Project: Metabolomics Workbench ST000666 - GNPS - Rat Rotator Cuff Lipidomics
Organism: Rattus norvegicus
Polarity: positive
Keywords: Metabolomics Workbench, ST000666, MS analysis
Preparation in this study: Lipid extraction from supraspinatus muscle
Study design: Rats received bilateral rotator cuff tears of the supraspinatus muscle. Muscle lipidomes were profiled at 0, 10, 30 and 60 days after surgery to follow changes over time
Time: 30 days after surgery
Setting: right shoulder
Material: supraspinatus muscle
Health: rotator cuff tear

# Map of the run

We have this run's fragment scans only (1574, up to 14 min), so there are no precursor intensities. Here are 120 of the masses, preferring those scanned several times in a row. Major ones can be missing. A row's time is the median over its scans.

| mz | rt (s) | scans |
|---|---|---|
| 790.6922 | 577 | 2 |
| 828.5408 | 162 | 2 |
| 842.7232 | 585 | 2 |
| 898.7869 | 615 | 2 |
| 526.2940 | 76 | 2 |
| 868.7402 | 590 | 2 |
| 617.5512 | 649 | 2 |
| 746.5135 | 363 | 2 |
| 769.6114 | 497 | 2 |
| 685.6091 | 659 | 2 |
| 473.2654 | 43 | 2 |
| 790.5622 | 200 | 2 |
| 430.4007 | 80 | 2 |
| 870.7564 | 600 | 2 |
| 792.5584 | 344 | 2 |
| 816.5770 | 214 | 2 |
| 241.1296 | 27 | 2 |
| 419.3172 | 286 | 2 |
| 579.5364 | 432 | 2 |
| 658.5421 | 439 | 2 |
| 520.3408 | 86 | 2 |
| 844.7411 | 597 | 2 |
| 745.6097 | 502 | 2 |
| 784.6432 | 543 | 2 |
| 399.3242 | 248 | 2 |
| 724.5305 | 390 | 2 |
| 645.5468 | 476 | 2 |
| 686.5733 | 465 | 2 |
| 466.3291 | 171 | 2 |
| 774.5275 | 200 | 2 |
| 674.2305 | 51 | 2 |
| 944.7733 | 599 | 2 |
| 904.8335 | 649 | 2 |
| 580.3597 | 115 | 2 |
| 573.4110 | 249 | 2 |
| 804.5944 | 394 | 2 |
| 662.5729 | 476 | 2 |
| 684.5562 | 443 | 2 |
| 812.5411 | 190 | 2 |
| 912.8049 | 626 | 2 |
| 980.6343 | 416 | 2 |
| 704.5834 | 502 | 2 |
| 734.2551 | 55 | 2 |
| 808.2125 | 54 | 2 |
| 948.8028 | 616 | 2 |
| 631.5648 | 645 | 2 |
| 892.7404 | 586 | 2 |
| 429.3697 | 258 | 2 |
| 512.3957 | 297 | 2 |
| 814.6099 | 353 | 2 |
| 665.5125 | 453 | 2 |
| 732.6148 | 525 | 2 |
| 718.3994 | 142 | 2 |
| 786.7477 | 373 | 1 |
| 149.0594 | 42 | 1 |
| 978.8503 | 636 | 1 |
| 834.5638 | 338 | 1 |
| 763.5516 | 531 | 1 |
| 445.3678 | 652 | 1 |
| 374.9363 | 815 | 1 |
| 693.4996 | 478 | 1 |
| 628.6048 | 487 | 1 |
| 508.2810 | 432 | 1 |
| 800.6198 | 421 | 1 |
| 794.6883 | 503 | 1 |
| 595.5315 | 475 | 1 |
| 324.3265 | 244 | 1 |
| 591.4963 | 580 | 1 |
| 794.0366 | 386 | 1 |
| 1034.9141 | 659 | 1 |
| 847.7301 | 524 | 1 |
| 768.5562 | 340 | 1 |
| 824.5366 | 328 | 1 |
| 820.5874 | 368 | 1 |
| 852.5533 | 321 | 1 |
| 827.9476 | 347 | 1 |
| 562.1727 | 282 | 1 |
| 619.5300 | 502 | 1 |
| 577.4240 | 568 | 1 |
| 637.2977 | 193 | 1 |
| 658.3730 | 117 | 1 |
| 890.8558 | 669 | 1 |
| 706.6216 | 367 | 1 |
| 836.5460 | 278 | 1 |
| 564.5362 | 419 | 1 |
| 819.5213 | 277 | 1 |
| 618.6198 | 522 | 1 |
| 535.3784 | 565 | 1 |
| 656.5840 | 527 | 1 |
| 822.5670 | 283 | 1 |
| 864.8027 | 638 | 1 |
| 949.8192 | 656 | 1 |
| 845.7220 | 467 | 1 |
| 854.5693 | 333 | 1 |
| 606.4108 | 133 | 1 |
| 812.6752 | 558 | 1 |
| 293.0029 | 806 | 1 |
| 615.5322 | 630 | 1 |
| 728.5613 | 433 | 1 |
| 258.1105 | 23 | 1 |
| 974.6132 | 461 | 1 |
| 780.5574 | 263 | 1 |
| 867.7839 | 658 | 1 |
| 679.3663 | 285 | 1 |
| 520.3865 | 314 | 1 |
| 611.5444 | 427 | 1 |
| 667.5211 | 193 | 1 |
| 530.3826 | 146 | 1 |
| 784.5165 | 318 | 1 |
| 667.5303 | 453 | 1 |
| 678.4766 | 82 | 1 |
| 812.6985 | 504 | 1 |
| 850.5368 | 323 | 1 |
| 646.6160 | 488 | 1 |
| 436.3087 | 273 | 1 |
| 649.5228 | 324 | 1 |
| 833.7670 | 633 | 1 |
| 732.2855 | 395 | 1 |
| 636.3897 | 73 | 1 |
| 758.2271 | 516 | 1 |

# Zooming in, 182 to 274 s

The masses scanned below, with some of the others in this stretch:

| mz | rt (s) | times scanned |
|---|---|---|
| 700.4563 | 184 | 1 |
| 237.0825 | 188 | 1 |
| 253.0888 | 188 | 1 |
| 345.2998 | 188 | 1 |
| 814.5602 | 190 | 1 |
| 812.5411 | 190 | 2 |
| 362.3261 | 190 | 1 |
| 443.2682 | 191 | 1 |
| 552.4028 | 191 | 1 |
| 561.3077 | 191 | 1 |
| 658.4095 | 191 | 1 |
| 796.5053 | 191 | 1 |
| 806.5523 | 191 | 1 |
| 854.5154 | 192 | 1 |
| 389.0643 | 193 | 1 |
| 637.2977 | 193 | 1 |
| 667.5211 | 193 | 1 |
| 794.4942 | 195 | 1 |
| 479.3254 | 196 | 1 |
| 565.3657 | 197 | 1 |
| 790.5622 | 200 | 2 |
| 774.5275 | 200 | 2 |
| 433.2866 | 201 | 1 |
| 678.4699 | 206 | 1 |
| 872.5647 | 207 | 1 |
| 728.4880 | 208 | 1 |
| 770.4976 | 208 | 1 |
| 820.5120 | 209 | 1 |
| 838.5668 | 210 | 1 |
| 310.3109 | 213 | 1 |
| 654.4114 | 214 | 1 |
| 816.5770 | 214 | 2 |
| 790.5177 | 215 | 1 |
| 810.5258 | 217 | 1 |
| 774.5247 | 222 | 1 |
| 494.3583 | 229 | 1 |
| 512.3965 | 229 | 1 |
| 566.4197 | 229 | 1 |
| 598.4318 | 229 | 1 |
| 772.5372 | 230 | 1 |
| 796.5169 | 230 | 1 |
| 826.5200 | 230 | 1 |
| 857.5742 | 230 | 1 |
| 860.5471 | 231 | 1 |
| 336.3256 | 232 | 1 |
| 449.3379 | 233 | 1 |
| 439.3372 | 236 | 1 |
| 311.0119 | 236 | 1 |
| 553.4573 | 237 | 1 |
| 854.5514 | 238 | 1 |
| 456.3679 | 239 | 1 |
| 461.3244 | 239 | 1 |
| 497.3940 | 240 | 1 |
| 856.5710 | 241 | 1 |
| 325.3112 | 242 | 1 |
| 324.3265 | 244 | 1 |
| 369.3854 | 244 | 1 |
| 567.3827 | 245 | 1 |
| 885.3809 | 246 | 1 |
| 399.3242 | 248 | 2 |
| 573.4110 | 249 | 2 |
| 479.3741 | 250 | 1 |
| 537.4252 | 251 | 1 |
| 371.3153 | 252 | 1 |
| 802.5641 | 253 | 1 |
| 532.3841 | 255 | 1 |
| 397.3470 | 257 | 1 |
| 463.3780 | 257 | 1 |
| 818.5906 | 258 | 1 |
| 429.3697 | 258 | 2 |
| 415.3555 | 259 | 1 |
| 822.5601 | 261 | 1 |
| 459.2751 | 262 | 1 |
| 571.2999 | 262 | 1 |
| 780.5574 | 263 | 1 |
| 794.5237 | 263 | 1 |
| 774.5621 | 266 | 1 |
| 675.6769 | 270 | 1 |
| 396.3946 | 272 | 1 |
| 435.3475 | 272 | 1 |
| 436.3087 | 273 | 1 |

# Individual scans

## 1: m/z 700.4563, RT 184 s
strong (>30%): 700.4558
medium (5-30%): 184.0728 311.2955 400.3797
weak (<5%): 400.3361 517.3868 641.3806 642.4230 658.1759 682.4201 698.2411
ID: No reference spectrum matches. Ranked ion formulas (unconfirmed): C37H67NO9P+ 0.36. Losses from the precursor: C3H9N to 641.3806.

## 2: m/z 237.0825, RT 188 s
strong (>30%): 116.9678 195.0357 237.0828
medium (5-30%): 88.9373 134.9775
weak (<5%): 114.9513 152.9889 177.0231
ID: Likely inorganic or metal-containing ion. (p = 0.93)

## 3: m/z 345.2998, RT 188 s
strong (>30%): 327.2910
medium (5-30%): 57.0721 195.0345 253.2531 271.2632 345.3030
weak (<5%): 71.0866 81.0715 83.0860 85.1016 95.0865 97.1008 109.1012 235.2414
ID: The ion is C20H41O4+. (p = 1.00).
Annotated peaks: 71.0866: C5H11+; 95.0865: C7H11+; 253.2531: C17H33O+ (C3H8O3 lost); 271.2632: C17H35O2+ (C3H6O2 lost); 327.2910: C20H39O3+ (H2O lost); 345.3030: precursor

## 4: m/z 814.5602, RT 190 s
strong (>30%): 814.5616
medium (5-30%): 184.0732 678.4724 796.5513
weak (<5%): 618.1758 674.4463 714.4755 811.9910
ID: Ion formula probably C44H81NO10P+. (p = 0.64).
Annotated peaks: 714.4755: C38H69NO9P+ (C6H12O lost); 796.5513: C44H79NO9P+ (H2O lost); 814.5616: precursor

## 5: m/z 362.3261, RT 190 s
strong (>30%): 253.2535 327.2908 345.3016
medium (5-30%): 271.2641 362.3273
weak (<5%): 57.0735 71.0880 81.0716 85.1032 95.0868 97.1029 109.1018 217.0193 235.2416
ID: Probably MG 17:0, C20H40O4, as [M+NH4]+. (p = 0.83).
Annotated peaks: 253.2535: C17H33O+; 271.2641: C17H35O2+ (C3H9NO2 lost); 327.2908: C20H39O3+ (H2O + NH3 lost); 345.3016: C20H41O4+ (NH3 lost); 362.3273: precursor

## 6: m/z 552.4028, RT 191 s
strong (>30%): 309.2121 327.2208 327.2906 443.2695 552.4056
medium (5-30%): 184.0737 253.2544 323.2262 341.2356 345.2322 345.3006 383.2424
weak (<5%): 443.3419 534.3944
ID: Ion formula probably C28H59NO7P+. A better scan would help confirm this.

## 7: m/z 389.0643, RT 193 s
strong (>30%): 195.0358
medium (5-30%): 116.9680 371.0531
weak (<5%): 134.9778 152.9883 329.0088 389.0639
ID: The ion at 195.0358 would be the monomer if this is a proton-bound dimer. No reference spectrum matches. No formula scored well. Losses from the precursor: H2O to 371.0531.

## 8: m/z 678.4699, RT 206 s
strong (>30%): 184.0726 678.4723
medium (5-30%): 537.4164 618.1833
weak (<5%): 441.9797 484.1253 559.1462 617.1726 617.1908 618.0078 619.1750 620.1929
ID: Tentatively the lipid PC 27:1;O (C35H68NO9P, [M+H]+). (p = 0.65).
Annotated peaks: 537.4164: C32H57O6+; 678.4723: precursor

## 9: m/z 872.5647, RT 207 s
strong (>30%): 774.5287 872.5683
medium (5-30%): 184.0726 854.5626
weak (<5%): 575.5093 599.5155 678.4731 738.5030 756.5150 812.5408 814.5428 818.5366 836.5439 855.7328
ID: Ion formula probably C46H83NO12P+. (p = 0.65).
Candidates for C46H82NO12P [M+H]+, with the chance of each: CCC=CCC(O)C=CC1OC(O)CC(O)C1CC=CCCCC(=O)OC(COC(=O)CCCCCCCC=CCCCCCCCC)COP(=O)([O-])OCC[N+](C)(C)C 0.12; CCCCCCCCC=CCCCCCCCC(=O)OCC(COP(=O)([O-])OCC[N+](C)(C)C)OC(=O)CCCC=CCC1C2CC(OO2)C1C=CC(CCCCC)OO 0.09; CCC=CCC(C=CC1C2CC(OO2)C1CC=CCCCC(=O)OC(COC(=O)CCCCCCCCCCCCCCCCC)COP(=O)([O-])OCC[N+](C)(C)C)OO 0.03; CCCCCC=CCC=CCCCCCCCC(=O)OC(COC(=O)CCCCC(=O)CC1C(O)CC(O)C1C=CC(O)CCCCC)COP(=O)([O-])OCC[N+](C)(C)C 0.03; something else 0.73
Annotated peaks: 678.4731: C35H69NO9P+ (C11H14O3 lost); 774.5287: C41H77NO10P+ (C5H6O2 lost); 836.5439: C46H79NO10P+ (2 H2O lost); 872.5683: precursor

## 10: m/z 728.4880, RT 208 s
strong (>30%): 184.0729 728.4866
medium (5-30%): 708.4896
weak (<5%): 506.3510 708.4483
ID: Probably PS O-33:4, C39H70NO9P, as [M+H]+. (p = 0.78).
Annotated peaks: 506.3510: C29H48NO6+; 728.4866: precursor

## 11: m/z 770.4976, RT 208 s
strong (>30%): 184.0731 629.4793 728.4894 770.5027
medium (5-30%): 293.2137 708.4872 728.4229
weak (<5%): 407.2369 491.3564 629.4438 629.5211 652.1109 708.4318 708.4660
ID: Ion formula probably C41H73NO10P+. A better scan would help confirm this. (p = 0.76).
Annotated peaks: 629.4793: C39H65O6+ (C2H8NO4P lost); 728.4894: C39H71NO9P+ (C2H2O lost); 770.5027: precursor

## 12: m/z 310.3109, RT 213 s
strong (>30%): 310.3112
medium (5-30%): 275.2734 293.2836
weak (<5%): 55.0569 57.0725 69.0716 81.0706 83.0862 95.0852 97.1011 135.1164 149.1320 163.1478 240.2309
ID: The ion is C20H40NO+. (p = 0.99).
Annotated peaks: 81.0706: C6H9+; 83.0862: C6H11+; 95.0852: C7H11+; 97.1011: C7H13+; 135.1164: C10H15+; 149.1320: C11H17+; 163.1478: C12H19+; 275.2734: C20H35+ (H2O + NH3 lost); 293.2836: C20H37O+ (NH3 lost); 310.3112: precursor

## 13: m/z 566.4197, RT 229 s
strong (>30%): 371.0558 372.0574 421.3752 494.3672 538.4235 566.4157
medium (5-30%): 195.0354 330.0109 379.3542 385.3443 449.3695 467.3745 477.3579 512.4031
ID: Ion formula probably C29H61NO7P+.

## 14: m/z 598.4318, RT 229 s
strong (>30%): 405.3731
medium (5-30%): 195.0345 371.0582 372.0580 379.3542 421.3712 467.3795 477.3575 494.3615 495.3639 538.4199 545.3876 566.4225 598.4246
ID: C33H60NO8+; most likely C33H56O8 as [M+NH4]+. No structure assigned. A better scan would help confirm this. (p = 0.88).
Candidates for C33H56O8 [M+NH4]+, with the chance of each: CCCCCCCCCCCCCCCCCCCCCc1cc(O)cc(OC2OC(C(=O)O)C(O)C(O)C2O)c1 (in silico) 0.17; something else 0.83
Annotated peaks: 405.3731: C27H49O2+ (C6H11NO6 lost); 421.3712: C30H47N+•; 477.3575: C29H49O5+ (C4H11NO3 lost); 545.3876: C33H53O6+ (2 H2O + NH3 lost)

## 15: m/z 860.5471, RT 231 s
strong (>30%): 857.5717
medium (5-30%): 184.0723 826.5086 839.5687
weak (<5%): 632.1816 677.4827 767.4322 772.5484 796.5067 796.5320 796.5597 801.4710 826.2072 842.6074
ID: Ion formula probably C46H80NNaO10P+. This ion alone may not settle the call.

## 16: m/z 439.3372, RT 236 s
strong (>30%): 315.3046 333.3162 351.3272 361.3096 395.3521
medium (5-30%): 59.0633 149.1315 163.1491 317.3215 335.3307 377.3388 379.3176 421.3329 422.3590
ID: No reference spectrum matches. No formula scored well. Losses from the precursor: C2H4O2 to 379.3176. Small ions: 163.1491 C12H19+.

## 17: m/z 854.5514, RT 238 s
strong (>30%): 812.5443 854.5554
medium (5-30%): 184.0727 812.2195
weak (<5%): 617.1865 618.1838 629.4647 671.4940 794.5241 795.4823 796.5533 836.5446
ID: Ion formula probably C46H81NO11P+. A better scan would help confirm this. (p = 0.70).
Candidates for C46H80NO11P [M+H]+, with the chance of each: CCC=CCC(O)C=CC1C2CC(OO2)C1CC=CCCCC(=O)OC(COC(=O)CCCCCCCC=CCCCCCCCC)COP(=O)([O-])OCC[N+](C)(C)C 0.11; PC(18:4(6Z,9Z,12Z,15Z)/PGF1alpha), CCC=CCC=CCC=CCC=CCCCCC(=O)OCC(COP(=O)([O-])OCC[N+](C)(C)C)OC(=O)CCCCCCC1C(O)CC(O)C1C=CC(O)CCCCC 0.05; something else 0.84
Annotated peaks: 812.5443: C44H79NO10P+ (C2H2O lost); 836.5446: C46H79NO10P+ (H2O lost); 854.5554: precursor

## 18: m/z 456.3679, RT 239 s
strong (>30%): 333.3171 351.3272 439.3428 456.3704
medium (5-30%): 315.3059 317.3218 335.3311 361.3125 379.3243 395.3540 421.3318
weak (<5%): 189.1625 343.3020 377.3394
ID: C26H50NO5+; most likely C26H46O5 as [M+NH4]+. No structure assigned. (p = 0.99).
Candidates for C26H46O5 [M+NH4]+, with the chance of each: CCCCCCCCCCCCCCCCCC=C1CC(CO)(COC(C)=O)OC1=O 0.46; something else 0.54
Annotated peaks: 315.3059: C23H39+; 317.3218: C23H41+ (C3H9NO5 lost); 333.3171: C23H41O+ (C3H9NO4 lost); 335.3311: C23H43O+ (C3H7NO4 lost); 351.3272: C23H43O2+ (C3H7NO3 lost); 361.3125: C24H41O2+; 395.3540: C25H47O3+ (CH3NO2 lost); 421.3318: C26H45O4+ (H2O + NH3 lost); 439.3428: C26H47O5+ (NH3 lost); 456.3704: precursor

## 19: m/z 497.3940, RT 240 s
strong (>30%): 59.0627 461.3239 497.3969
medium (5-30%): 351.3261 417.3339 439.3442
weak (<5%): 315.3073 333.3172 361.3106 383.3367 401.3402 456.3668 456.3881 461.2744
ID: Ion formula probably C28H53N2O5+. This ion alone may not settle the call.

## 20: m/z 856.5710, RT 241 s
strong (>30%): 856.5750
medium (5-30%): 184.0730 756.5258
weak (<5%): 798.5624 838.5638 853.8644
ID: Ion formula probably C46H83NO11P+.

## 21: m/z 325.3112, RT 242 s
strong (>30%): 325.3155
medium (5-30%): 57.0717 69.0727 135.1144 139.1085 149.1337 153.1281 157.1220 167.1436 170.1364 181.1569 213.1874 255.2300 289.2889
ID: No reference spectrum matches. No formula scored well. Losses from the precursor: 2 H2O to 289.2889. Small ions: 167.1436 C11H19O+, 153.1281 C10H17O+.

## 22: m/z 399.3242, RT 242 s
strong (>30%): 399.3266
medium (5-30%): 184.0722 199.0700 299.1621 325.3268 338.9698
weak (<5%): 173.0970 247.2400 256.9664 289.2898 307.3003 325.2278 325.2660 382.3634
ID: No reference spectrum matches. No formula scored well.

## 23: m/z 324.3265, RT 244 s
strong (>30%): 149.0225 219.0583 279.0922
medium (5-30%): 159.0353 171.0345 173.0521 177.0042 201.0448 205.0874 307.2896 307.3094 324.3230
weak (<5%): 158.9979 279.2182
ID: Ion formula probably C21H42NO+. A better scan would help confirm this. Some main peaks are unassigned, so the spectrum may be mixed.

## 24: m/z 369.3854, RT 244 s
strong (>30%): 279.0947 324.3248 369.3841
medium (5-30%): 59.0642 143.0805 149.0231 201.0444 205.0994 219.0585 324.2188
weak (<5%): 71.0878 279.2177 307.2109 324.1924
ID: The ion is C23H49N2O+. A better scan would help confirm this.

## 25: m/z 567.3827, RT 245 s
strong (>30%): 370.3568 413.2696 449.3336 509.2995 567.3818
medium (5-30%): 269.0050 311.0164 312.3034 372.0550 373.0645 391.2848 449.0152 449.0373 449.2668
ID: Ion formula probably C29H56N2NaO5S+. This ion alone may not settle the call. (p = 0.54).
Annotated peaks: 391.2848: C22H40NaO4+ (C7H16N2OS lost); 413.2696: C21H42NaO4S+ (C8H14N2O lost); 567.3818: precursor

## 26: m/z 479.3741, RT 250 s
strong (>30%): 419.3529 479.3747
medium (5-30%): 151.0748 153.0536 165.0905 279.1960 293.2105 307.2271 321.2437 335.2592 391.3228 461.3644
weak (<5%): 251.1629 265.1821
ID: The ion is C29H51O5+. (p = 0.93).
Annotated peaks: 151.0748: C9H11O2+; 165.0905: C10H13O2+; 279.1960: C17H27O3+; 293.2105: C18H29O3+ (C11H22O2 lost); 307.2271: C19H31O3+ (C10H20O2 lost); 321.2437: C20H33O3+ (C9H18O2 lost); 335.2592: C21H35O3+ (C8H16O2 lost); 391.3228: C25H43O3+ (C4H8O2 lost); 419.3529: C27H47O3+ (C2H4O2 lost); 461.3644: C29H49O4+ (H2O lost); 479.3747: precursor

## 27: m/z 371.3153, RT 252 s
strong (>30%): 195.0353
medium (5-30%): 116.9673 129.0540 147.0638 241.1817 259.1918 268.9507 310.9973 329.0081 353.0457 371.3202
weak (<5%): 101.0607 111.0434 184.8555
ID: The ion is C22H43O4+. A better scan would help confirm this. Some main peaks are unassigned, so the spectrum may be mixed.

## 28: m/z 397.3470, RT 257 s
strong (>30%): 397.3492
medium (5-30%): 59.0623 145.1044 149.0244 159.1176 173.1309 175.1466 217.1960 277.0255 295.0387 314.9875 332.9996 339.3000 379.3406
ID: Ion formula probably C28H45O+.

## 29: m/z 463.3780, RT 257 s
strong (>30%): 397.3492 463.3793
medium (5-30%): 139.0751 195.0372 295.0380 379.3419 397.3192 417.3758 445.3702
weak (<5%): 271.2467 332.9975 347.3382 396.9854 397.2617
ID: Ion formula probably C29H51O4+. (p = 0.78).
Candidates for C29H50O4 [M+H]+, with the chance of each: Alpha-Tocospiro A, CC(=O)C1(O)C(C)=C(C)C(=O)C12CCC(C)(CCCC(C)CCCC(C)CCCC(C)C)O2 0.08; CC(=O)OCC(C)CCCC(C)C1CC(O)C2C3CCC4CC(O)CCC4(C)C3CCC12C 0.03; 5alpha,6beta-dihydroxycholestan-3beta-yl acetate, CC(=O)OC1CCC2(C)C3CCC4(C)C(C(C)CCCC(C)C)CCC4C3CC(O)C2(O)C1 0.03; something else 0.86
Annotated peaks: 139.0751: C8H11O2+; 397.3492: C28H45O+; 417.3758: C28H49O2+ (CH2O2 lost); 445.3702: C29H49O3+ (H2O lost); 463.3793: precursor

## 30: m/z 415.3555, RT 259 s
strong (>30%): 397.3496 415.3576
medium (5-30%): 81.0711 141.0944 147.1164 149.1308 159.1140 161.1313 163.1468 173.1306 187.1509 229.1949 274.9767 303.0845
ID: The ion is C28H47O2+. A better scan would help confirm this.

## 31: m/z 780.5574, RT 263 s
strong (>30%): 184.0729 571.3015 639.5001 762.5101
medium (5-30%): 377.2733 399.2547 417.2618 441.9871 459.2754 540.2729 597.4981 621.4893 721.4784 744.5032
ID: Ion formula probably C44H79NO8P+. A better scan would help confirm this. (p = 0.59).
Annotated peaks: 377.2733: C26H35NO+•; 399.2547: C25H35O4+; 417.2618: C18H42O8P+; 540.2729: C27H43NO8P+; 721.4784: C41H70O8P+ (C3H9N lost)

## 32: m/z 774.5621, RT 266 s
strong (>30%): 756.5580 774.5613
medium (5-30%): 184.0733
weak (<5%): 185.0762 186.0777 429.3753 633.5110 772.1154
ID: Probably PC 34:2;O, C42H80NO9P, as [M+H]+. (p = 0.74).
Annotated peaks: 633.5110: C39H69O6+; 756.5580: C42H79NO8P+ (H2O lost); 774.5613: precursor

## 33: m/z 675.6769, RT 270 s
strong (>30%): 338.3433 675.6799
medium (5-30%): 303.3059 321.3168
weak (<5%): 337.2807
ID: The ion is C44H87N2O2+. (p = 0.98).
Annotated peaks: 303.3059: C22H39+; 321.3168: C22H41O+; 338.3433: C22H44NO+; 675.6799: precursor

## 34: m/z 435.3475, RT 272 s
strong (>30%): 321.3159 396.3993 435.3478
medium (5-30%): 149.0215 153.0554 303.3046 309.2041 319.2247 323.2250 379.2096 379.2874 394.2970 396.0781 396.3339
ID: Ion formula probably C27H47O4+. A better scan would help confirm this.

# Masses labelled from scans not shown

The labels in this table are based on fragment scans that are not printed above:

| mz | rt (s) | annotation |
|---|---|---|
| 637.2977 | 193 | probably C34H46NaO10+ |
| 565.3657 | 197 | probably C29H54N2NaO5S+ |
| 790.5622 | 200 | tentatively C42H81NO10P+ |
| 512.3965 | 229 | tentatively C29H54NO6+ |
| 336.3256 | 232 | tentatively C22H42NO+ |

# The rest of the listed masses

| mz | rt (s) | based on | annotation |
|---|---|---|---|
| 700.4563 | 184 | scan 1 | unknown |
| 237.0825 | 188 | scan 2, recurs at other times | probably an inorganic or metal-containing ion (perhaps background, or a peak's tail) |
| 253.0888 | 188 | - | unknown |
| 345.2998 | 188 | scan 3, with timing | probably [M+H]+ of the molecule that gives 362.3261 (likely MG 17:0) |
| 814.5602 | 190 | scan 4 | tentatively C44H81NO10P+ |
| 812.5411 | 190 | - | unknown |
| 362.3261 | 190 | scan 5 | likely MG 17:0, C20H40O4 [M+NH4]+ |
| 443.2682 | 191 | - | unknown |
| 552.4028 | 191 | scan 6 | tentatively C28H59NO7P+ |
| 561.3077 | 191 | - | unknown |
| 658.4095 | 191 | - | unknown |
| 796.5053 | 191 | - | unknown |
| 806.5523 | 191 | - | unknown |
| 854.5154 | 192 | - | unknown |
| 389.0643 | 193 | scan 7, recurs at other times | unknown (perhaps background, or a peak's tail) |
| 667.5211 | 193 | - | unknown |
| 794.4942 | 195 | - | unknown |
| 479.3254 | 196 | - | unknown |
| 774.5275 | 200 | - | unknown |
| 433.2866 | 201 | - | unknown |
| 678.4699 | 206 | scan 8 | tentatively PC 27:1;O, C35H68NO9P [M+H]+ |
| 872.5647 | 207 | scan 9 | tentatively C46H83NO12P+ |
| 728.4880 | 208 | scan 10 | likely PS O-33:4, C39H70NO9P [M+H]+ |
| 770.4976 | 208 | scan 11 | tentatively C41H73NO10P+ |
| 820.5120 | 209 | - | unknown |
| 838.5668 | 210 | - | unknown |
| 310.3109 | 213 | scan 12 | C20H40NO+ |
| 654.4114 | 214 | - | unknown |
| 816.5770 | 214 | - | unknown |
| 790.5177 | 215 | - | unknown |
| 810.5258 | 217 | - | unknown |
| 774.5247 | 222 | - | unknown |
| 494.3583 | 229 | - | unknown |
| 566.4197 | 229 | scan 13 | tentatively C29H61NO7P+ |
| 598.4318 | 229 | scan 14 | probably C33H56O8 [M+NH4]+ |
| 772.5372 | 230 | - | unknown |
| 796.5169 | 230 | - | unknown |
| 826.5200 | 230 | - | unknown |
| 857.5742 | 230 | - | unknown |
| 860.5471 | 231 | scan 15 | tentatively C46H80NNaO10P+ |
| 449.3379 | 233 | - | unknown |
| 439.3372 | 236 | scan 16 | unknown |
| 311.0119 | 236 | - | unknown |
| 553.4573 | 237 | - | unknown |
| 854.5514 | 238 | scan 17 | tentatively C46H81NO11P+ |
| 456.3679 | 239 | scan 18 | probably C26H46O5 [M+NH4]+ |
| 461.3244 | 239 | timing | probably [M+Na]+ of the molecule that gives 456.3679 (C26H46O5) |
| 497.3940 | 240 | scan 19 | tentatively C28H53N2O5+ |
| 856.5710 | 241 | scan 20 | tentatively C46H83NO11P+ |
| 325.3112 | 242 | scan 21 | unknown |
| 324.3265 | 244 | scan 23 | tentatively C21H42NO+ (the spectrum may be mixed) |
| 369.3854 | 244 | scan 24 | probably C23H49N2O+ |
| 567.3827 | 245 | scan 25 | tentatively C29H56N2NaO5S+ |
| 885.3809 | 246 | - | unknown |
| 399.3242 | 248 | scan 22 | unknown |
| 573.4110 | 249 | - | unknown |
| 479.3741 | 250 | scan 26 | C29H51O5+ |
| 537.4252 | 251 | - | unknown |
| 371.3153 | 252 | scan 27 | probably C22H43O4+ (the spectrum may be mixed) |
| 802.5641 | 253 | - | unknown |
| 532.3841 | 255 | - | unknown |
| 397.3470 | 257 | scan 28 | tentatively C28H45O+ |
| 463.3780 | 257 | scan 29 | tentatively C29H51O4+ |
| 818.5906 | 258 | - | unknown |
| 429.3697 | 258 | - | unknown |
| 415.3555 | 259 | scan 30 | probably C28H47O2+ |
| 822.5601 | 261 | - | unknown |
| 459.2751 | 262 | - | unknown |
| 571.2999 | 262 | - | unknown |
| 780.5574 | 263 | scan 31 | tentatively C44H79NO8P+ |
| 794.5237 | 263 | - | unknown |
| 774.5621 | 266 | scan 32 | likely PC 34:2;O, C42H80NO9P [M+H]+ |
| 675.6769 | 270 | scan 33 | C44H87N2O2+ |
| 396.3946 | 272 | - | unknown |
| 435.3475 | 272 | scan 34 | tentatively C27H47O4+ |
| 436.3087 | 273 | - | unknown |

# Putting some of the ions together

- At 190 s, 2 masses probably come from one molecule, likely MG 17:0 (C20H40O4): 362.3261 [M+NH4]+ and 345.2998 [M+H]+.
- At 239 s, 2 masses probably come from one molecule, C26H46O5: 456.3679 [M+NH4]+ and 461.3244 [M+Na]+.